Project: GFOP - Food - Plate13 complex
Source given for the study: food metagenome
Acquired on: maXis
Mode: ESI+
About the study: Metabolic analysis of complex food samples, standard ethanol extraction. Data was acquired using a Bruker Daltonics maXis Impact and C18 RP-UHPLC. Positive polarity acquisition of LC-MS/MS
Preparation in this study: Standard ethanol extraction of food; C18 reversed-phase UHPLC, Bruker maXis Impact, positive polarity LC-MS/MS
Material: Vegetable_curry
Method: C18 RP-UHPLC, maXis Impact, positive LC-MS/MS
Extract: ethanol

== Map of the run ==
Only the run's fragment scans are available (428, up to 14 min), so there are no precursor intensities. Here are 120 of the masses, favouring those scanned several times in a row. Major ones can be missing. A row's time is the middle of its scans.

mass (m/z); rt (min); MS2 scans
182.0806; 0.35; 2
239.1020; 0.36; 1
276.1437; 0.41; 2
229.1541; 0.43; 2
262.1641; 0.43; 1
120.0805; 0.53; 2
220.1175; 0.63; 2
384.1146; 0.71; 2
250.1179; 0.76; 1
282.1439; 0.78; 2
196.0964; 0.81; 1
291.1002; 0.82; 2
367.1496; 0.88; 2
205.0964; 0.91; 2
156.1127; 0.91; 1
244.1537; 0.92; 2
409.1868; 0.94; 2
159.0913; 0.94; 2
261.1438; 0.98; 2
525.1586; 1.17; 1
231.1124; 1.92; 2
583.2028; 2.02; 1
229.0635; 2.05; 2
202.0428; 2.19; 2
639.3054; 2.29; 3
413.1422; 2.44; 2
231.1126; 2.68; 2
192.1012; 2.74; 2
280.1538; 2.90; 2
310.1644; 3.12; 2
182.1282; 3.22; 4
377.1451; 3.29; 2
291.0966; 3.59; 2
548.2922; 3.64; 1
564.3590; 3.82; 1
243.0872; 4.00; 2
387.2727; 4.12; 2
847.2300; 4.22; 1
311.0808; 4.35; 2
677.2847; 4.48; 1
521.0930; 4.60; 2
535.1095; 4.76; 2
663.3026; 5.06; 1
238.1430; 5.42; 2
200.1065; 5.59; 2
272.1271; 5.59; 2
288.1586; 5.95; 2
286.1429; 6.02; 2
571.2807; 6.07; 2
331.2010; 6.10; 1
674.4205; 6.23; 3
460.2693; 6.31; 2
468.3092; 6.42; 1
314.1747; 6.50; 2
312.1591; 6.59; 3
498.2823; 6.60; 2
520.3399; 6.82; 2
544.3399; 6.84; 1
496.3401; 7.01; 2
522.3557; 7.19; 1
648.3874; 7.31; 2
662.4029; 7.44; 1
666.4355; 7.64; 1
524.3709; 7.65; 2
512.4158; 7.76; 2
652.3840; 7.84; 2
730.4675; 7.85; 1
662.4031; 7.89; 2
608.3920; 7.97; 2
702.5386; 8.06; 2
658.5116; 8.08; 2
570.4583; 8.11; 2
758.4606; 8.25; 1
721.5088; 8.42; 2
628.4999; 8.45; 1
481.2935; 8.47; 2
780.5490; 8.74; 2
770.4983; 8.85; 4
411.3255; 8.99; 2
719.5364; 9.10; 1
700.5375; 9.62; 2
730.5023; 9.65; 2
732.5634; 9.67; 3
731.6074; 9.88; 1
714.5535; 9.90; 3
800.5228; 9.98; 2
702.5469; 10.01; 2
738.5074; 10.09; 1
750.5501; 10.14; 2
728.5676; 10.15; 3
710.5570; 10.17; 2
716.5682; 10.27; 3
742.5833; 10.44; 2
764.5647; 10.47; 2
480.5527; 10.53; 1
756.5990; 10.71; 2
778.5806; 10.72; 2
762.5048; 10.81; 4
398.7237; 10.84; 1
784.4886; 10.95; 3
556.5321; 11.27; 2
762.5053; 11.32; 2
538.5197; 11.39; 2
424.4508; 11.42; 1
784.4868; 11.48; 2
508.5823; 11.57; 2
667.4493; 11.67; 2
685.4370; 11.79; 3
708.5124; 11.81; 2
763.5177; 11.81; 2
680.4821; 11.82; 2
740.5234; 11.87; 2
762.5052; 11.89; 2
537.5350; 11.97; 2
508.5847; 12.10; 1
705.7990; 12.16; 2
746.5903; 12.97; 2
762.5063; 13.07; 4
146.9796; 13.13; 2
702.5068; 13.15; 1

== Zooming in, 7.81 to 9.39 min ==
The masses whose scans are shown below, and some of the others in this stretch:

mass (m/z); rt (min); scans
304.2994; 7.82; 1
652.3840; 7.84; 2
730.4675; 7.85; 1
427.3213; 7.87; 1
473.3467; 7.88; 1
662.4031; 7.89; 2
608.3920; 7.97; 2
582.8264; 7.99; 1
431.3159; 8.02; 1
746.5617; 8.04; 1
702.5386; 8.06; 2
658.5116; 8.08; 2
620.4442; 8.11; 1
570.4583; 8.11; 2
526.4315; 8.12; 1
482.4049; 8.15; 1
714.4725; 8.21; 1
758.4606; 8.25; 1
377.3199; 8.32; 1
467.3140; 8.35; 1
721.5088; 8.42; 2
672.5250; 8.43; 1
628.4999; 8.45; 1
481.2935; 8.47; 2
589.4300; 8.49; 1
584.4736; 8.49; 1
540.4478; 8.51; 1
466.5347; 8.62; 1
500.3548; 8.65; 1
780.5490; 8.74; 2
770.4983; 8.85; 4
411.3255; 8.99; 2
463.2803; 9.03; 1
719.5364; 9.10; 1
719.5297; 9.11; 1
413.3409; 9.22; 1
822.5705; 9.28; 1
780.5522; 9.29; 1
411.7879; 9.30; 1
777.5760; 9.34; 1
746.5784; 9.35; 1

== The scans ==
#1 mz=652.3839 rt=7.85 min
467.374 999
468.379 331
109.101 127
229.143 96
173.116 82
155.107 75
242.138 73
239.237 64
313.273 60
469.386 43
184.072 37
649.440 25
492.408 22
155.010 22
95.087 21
Ion formula C31H59NO11P+; adduct and structure open. Confidence 0.97.
Fragment ions: 109.101 = C8H13+ | 155.107 = C9H15O2+ | 173.116 = C9H17O3+ | 229.143 = C12H21O4+ | 239.237 = C16H31O+ | 242.138 = C12H20NO4+ | 313.273 = C19H37O3+ | 467.374 = C28H51O5+ | 469.386 = C28H53O5+

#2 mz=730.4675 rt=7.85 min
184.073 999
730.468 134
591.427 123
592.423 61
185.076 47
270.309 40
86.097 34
Likely formula C38H68NO10P ([M+H]+, ion C38H69NO10P+). Confidence 0.83. Likely class: Glycerophospholipids.
Fragment ions: 184.073 = C5H15NO4P+ | 591.427 = C35H59O7+ | 730.468 = C38H69NO10P+ precursor

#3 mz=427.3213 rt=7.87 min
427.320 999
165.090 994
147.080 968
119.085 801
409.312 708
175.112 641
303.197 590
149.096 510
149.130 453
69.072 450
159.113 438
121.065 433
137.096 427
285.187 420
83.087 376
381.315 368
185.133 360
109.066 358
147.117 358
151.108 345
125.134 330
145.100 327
Precursor ion composition C28H43O3+; no structure assigned.
Fragment ions: 109.066 = C7H9O+ | 119.085 = C9H11+ | 121.065 = C8H9O+ | 137.096 = C9H13O+ | 145.100 = C11H13+ | 147.080 = C10H11O+ | 147.117 = C11H15+ | 149.096 = C10H13O+ | 165.090 = C10H13O2+ | 175.112 = C12H15O+ | 185.133 = C14H17+ | 285.187 = C19H25O2+ | 303.197 = C19H27O3+ | 381.315 = C27H41O+ | 409.312 = C28H41O2+ | 427.320 = C28H43O3+ precursor

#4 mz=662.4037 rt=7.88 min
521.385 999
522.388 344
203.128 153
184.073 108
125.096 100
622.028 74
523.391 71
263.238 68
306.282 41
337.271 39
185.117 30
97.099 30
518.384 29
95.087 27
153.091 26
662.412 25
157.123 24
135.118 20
Ion formula C33H61NO10P+; adduct and structure open. Confidence 0.99. Likely class: Glycerophospholipids.
Fragment ions: 125.096 = C8H13O+ | 184.073 = C5H15NO4P+ | 203.128 = C10H19O4+ | 263.238 = C18H31O+ | 521.385 = C31H53O6+

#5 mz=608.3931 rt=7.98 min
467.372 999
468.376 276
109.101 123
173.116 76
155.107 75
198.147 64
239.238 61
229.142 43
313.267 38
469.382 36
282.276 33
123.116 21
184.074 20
Ion formula C30H59NO9P+; adduct and structure open. Confidence 1.00. Likely class: Glycerophospholipids.
Fragment ions: 109.101 = C8H13+ | 155.107 = C9H15O2+ | 173.116 = C9H17O3+ | 229.142 = C12H21O4+ | 239.238 = C16H31O+ | 467.372 = C28H51O5+

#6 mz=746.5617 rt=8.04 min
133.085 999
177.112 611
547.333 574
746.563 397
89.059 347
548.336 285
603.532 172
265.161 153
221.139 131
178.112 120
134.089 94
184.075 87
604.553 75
Likely formula C37H76O13 ([M+NH4]+, ion C37H80NO13+). Confidence 0.74. Likely class: Organooxygen compounds.
Fragment ions: 89.059 = C4H9O2+ | 133.085 = C6H13O3+ | 177.112 = C8H17O4+ | 184.075 = C12H10NO+ | 221.139 = C10H21O5+ | 547.333 = C24H51O13+ | 604.553 = C35H74NO6+ | 746.563 = C37H80NO13+ precursor
Chance of each structure for C37H76O13 [M+NH4]+: CCCCCCCCCCCCCOCCOCCOCCOCCOCCOCCOCCOCCOCCOCCOCCOCCO: 9% | CCCCCCCCCCCC(C)OCCOCCOCCOCCOCCOCCOCCOCCOCCOCCOCCOCCO (in silico): 6% | none of these: 85%

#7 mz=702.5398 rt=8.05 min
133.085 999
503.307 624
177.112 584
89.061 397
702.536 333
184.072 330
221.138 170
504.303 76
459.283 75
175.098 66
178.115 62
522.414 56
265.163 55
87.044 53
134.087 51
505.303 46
Fragments with one fitting formula: 89.061 C4H9O2+, 87.044 C4H7O2+.

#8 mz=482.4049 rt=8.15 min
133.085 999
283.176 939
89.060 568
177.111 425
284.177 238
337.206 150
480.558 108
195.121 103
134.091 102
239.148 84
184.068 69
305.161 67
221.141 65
Likely formula C25H52O7 ([M+NH4]+, ion C25H56NO7+). Confidence 0.87. Likely class: Organooxygen compounds.
Fragment ions: 195.121 = C8H19O5+ | 239.148 = C10H23O6+ | 283.176 = C12H27O7+
Chance of each structure for C25H52O7 [M+NH4]+: CCCCCCCCCCCCCOCCOCCOCCOCCOCCOCCO: 24% | CCCCCCCCCCCC(C)OCCOCCOCCOCCOCCOCCO (in silico): 8% | none of these: 68%

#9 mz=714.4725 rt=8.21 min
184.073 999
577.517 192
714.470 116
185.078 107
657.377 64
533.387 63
Likely formula C38H68NO9P ([M+H]+, ion C38H69NO9P+). Confidence 0.81.
Fragment ions: 184.073 = C5H15NO4P+ | 577.517 = C37H69O4+ | 714.470 = C38H69NO9P+ precursor

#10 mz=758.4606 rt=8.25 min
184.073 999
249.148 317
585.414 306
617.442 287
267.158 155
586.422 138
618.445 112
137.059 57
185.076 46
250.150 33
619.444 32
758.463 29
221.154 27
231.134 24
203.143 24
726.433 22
Tentative composition C39H69NO11P+. This scan alone may not settle the call. Confidence 0.72.
Fragment ions: 137.059 = C8H9O2+ | 184.073 = C5H15NO4P+ | 249.148 = C15H21O3+ | 267.158 = C15H23O4+ | 586.422 = C32H61NO6P+ | 617.442 = C37H61O7+ | 758.463 = C39H69NO11P+ precursor

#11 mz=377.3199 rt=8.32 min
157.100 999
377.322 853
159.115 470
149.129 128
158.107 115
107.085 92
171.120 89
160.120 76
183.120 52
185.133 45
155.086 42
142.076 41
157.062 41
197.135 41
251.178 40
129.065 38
Tentative composition C28H41+. Confidence 0.75.
Fragment ions: 107.085 = C8H11+ | 155.086 = C12H11+ | 157.100 = C12H13+ | 159.115 = C12H15+ | 185.133 = C14H17+ | 251.178 = C19H23+ | 377.322 = C28H41+ precursor

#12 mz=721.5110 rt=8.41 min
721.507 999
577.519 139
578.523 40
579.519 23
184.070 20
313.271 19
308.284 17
Tentative composition C36H74NaO12+. Another ion of the same compound would help confirm this. Confidence 0.62.
Fragment ions: 313.271 = C19H37O3+ | 721.507 = C36H74NaO12+ precursor

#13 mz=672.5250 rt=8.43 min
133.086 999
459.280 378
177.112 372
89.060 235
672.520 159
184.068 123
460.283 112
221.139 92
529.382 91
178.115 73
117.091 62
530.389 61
Likely formula C34H70O11 ([M+NH4]+, ion C34H74NO11+). This scan alone may not settle the call. Confidence 0.86.
Fragment ions: 89.060 = C4H9O2+ | 117.091 = C6H13O2+ | 133.086 = C6H13O3+ | 177.112 = C8H17O4+ | 221.139 = C10H21O5+ | 459.280 = C20H43O11+ | 672.520 = C34H74NO11+ precursor
Chance of each structure for C34H70O11 [M+NH4]+: CCCCCCCCCCCCCCOCCOCCOCCOCCOCCOCCOCCOCCOCCOCCO: 25% | CCCCCCCCCCCCC(C)OCCOCCOCCOCCOCCOCCOCCOCCOCCOCCO (in silico): 5% | none of these: 70%

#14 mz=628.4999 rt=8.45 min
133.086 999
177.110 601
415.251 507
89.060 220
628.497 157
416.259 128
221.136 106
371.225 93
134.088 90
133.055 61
Likely formula C32H66O10 ([M+NH4]+, ion C32H70NO10+). Confidence 0.76.
Fragment ions: 89.060 = C4H9O2+ | 133.086 = C6H13O3+ | 177.110 = C8H17O4+ | 371.225 = C16H35O9+ | 415.251 = C18H39O10+ | 628.497 = C32H70NO10+ precursor
Chance of each structure for C32H66O10 [M+NH4]+: CCCCCCCCCCCCCCOCCOCCOCCOCCOCCOCCOCCOCCOCCO: 29% | CCCCCCCCCCCCC(C)OCCOCCOCCOCCOCCOCCOCCOCCOCCO (in silico): 4% | none of these: 67%

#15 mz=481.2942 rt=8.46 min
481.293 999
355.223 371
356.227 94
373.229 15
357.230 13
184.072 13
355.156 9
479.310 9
Likely formula C28H42O5 ([M+Na]+, ion C28H42NaO5+). Confidence 0.79.
Fragment ions: 355.223 = C21H32NaO3+ | 481.293 = C28H42NaO5+ precursor

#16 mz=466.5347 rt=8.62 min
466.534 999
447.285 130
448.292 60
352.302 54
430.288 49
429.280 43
Tentative composition C32H68N+.

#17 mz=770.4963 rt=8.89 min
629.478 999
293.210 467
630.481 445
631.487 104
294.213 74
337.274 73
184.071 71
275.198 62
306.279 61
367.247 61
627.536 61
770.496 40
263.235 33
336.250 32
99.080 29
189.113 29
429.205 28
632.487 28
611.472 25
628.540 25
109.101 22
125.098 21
Ion formula C41H73NO10P+; adduct and structure open. Confidence 0.91.
Fragment ions: 275.198 = C18H27O2+ | 293.210 = C18H29O3+ | 306.279 = C20H36NO+ | 337.274 = C21H37O3+ | 367.247 = C21H35O5+ | 629.478 = C39H65O6+ | 770.496 = C41H73NO10P+ precursor

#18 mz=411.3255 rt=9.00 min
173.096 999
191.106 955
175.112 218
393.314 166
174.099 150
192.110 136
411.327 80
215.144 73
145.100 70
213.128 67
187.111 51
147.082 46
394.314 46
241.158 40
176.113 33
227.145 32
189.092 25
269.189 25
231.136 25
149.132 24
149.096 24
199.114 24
Ion formula C28H43O2+; adduct and structure open. Confidence 1.00. Likely class: Steroids and steroid derivatives.
Fragment ions: 145.100 = C11H13+ | 173.096 = C12H13O+ | 175.112 = C12H15O+ | 187.111 = C13H15O+ | 191.106 = C12H15O2+ | 213.128 = C15H17O+ | 215.144 = C15H19O+ | 393.314 = C28H41O+ | 411.327 = C28H43O2+ precursor

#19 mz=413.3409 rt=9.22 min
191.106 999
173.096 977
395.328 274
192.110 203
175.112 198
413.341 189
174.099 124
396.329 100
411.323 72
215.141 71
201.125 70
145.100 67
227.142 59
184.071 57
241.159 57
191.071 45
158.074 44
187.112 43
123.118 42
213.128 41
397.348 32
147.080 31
Likely formula C28H44O2 ([M+H]+, ion C28H45O2+). Confidence 0.98.
Fragment ions: 123.118 = C9H15+ | 145.100 = C11H13+ | 173.096 = C12H13O+ | 175.112 = C12H15O+ | 187.112 = C13H15O+ | 191.106 = C12H15O2+ | 201.125 = C14H17O+ | 213.128 = C15H17O+ | 215.141 = C15H19O+ | 227.142 = C16H19O+ | 241.159 = C17H21O+ | 395.328 = C28H43O+ | 413.341 = C28H45O2+ precursor
Chance of each structure for C28H44O2 [M+H]+: CC(C)C(C)CCC(C)C1CCC2C3=C(CCC21C)C1(C)CCC(O)CC1=CC3=O (in silico): 20% | none of these: 80%

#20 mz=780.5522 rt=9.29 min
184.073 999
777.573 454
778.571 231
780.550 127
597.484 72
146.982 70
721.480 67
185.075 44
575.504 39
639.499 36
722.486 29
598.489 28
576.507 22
Lipid PC 36:5 (C44H78NO8P, [M+H]+); chains and positions are not fixed. Confidence 1.00.
Fragment ions: 184.073 = C5H15NO4P+ | 721.480 = C41H70O8P+ | 780.550 = C44H79NO8P+ precursor

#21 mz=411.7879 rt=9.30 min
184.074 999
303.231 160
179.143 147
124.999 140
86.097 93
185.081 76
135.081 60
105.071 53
Fragments with one fitting formula: 135.081 C9H11O+, 86.097 C5H12N+.

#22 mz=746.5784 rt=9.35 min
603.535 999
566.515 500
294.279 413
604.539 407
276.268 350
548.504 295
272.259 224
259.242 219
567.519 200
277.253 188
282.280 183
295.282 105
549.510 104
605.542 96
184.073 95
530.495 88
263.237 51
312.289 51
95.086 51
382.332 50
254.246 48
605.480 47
Likely formula C41H79NO10 ([M+H]+, ion C41H80NO10+). This scan alone may not settle the call. Confidence 0.92.
Fragment ions: 95.086 = C7H11+ | 254.246 = C16H32NO+ | 259.242 = C19H31+ | 263.237 = C18H31O+ | 272.259 = C16H34NO2+ | 276.268 = C19H34N+ | 277.253 = C19H33O+ | 282.280 = C18H36NO+ | 294.279 = C19H36NO+ | 312.289 = C19H38NO2+ | 382.332 = C23H44NO3+ | 548.504 = C35H66NO3+ | 566.515 = C35H68NO4+ | 603.535 = C39H71O4+

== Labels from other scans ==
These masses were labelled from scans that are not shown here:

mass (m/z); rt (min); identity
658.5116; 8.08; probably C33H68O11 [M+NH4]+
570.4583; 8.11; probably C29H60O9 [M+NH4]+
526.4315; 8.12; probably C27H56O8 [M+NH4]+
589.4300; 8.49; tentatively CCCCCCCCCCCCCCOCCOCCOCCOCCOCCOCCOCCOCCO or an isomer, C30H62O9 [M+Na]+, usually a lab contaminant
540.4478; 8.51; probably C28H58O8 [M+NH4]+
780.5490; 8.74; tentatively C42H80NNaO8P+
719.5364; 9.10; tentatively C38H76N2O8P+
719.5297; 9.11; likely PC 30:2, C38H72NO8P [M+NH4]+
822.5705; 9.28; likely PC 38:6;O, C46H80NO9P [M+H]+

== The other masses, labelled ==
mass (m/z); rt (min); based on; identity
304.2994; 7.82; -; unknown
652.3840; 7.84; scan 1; C31H59NO11P+
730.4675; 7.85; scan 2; probably C38H68NO10P [M+H]+
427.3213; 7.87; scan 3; C28H43O3+
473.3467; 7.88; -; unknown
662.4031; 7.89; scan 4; C33H61NO10P+
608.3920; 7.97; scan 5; C30H59NO9P+
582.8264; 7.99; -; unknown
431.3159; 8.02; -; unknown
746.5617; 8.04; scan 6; probably C37H76O13 [M+NH4]+
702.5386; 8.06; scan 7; unknown
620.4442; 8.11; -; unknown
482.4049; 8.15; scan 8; probably C25H52O7 [M+NH4]+
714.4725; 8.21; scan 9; probably C38H68NO9P [M+H]+
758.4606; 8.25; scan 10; tentatively C39H69NO11P+
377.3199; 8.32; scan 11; tentatively C28H41+
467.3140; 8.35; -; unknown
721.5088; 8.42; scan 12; tentatively C36H74NaO12+
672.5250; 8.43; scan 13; probably C34H70O11 [M+NH4]+
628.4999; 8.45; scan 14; probably C32H66O10 [M+NH4]+
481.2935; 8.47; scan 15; probably C28H42O5 [M+Na]+
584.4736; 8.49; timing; probably [M+NH4]+ of the molecule that gives 589.4300 (tentatively CCCCCCCCCCCCCCOCCOCCOCCOCCOCCOCCOCCOCCO or an isomer), usually a lab contaminant
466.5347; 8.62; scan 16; tentatively C32H68N+
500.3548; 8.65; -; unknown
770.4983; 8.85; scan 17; C41H73NO10P+
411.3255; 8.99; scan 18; C28H43O2+
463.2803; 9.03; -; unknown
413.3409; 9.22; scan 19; probably C28H44O2 [M+H]+
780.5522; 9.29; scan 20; PC 36:5, C44H78NO8P [M+H]+
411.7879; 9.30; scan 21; unknown
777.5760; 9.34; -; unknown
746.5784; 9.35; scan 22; probably C41H79NO10 [M+H]+

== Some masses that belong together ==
- At 8.49 min, 2 masses probably come from one molecule, tentatively CCCCCCCCCCCCCCOCCOCCOCCOCCOCCOCCOCCOCCO or an isomer (C30H62O9), usually a lab contaminant: 589.4300 [M+Na]+ and 584.4736 [M+NH4]+.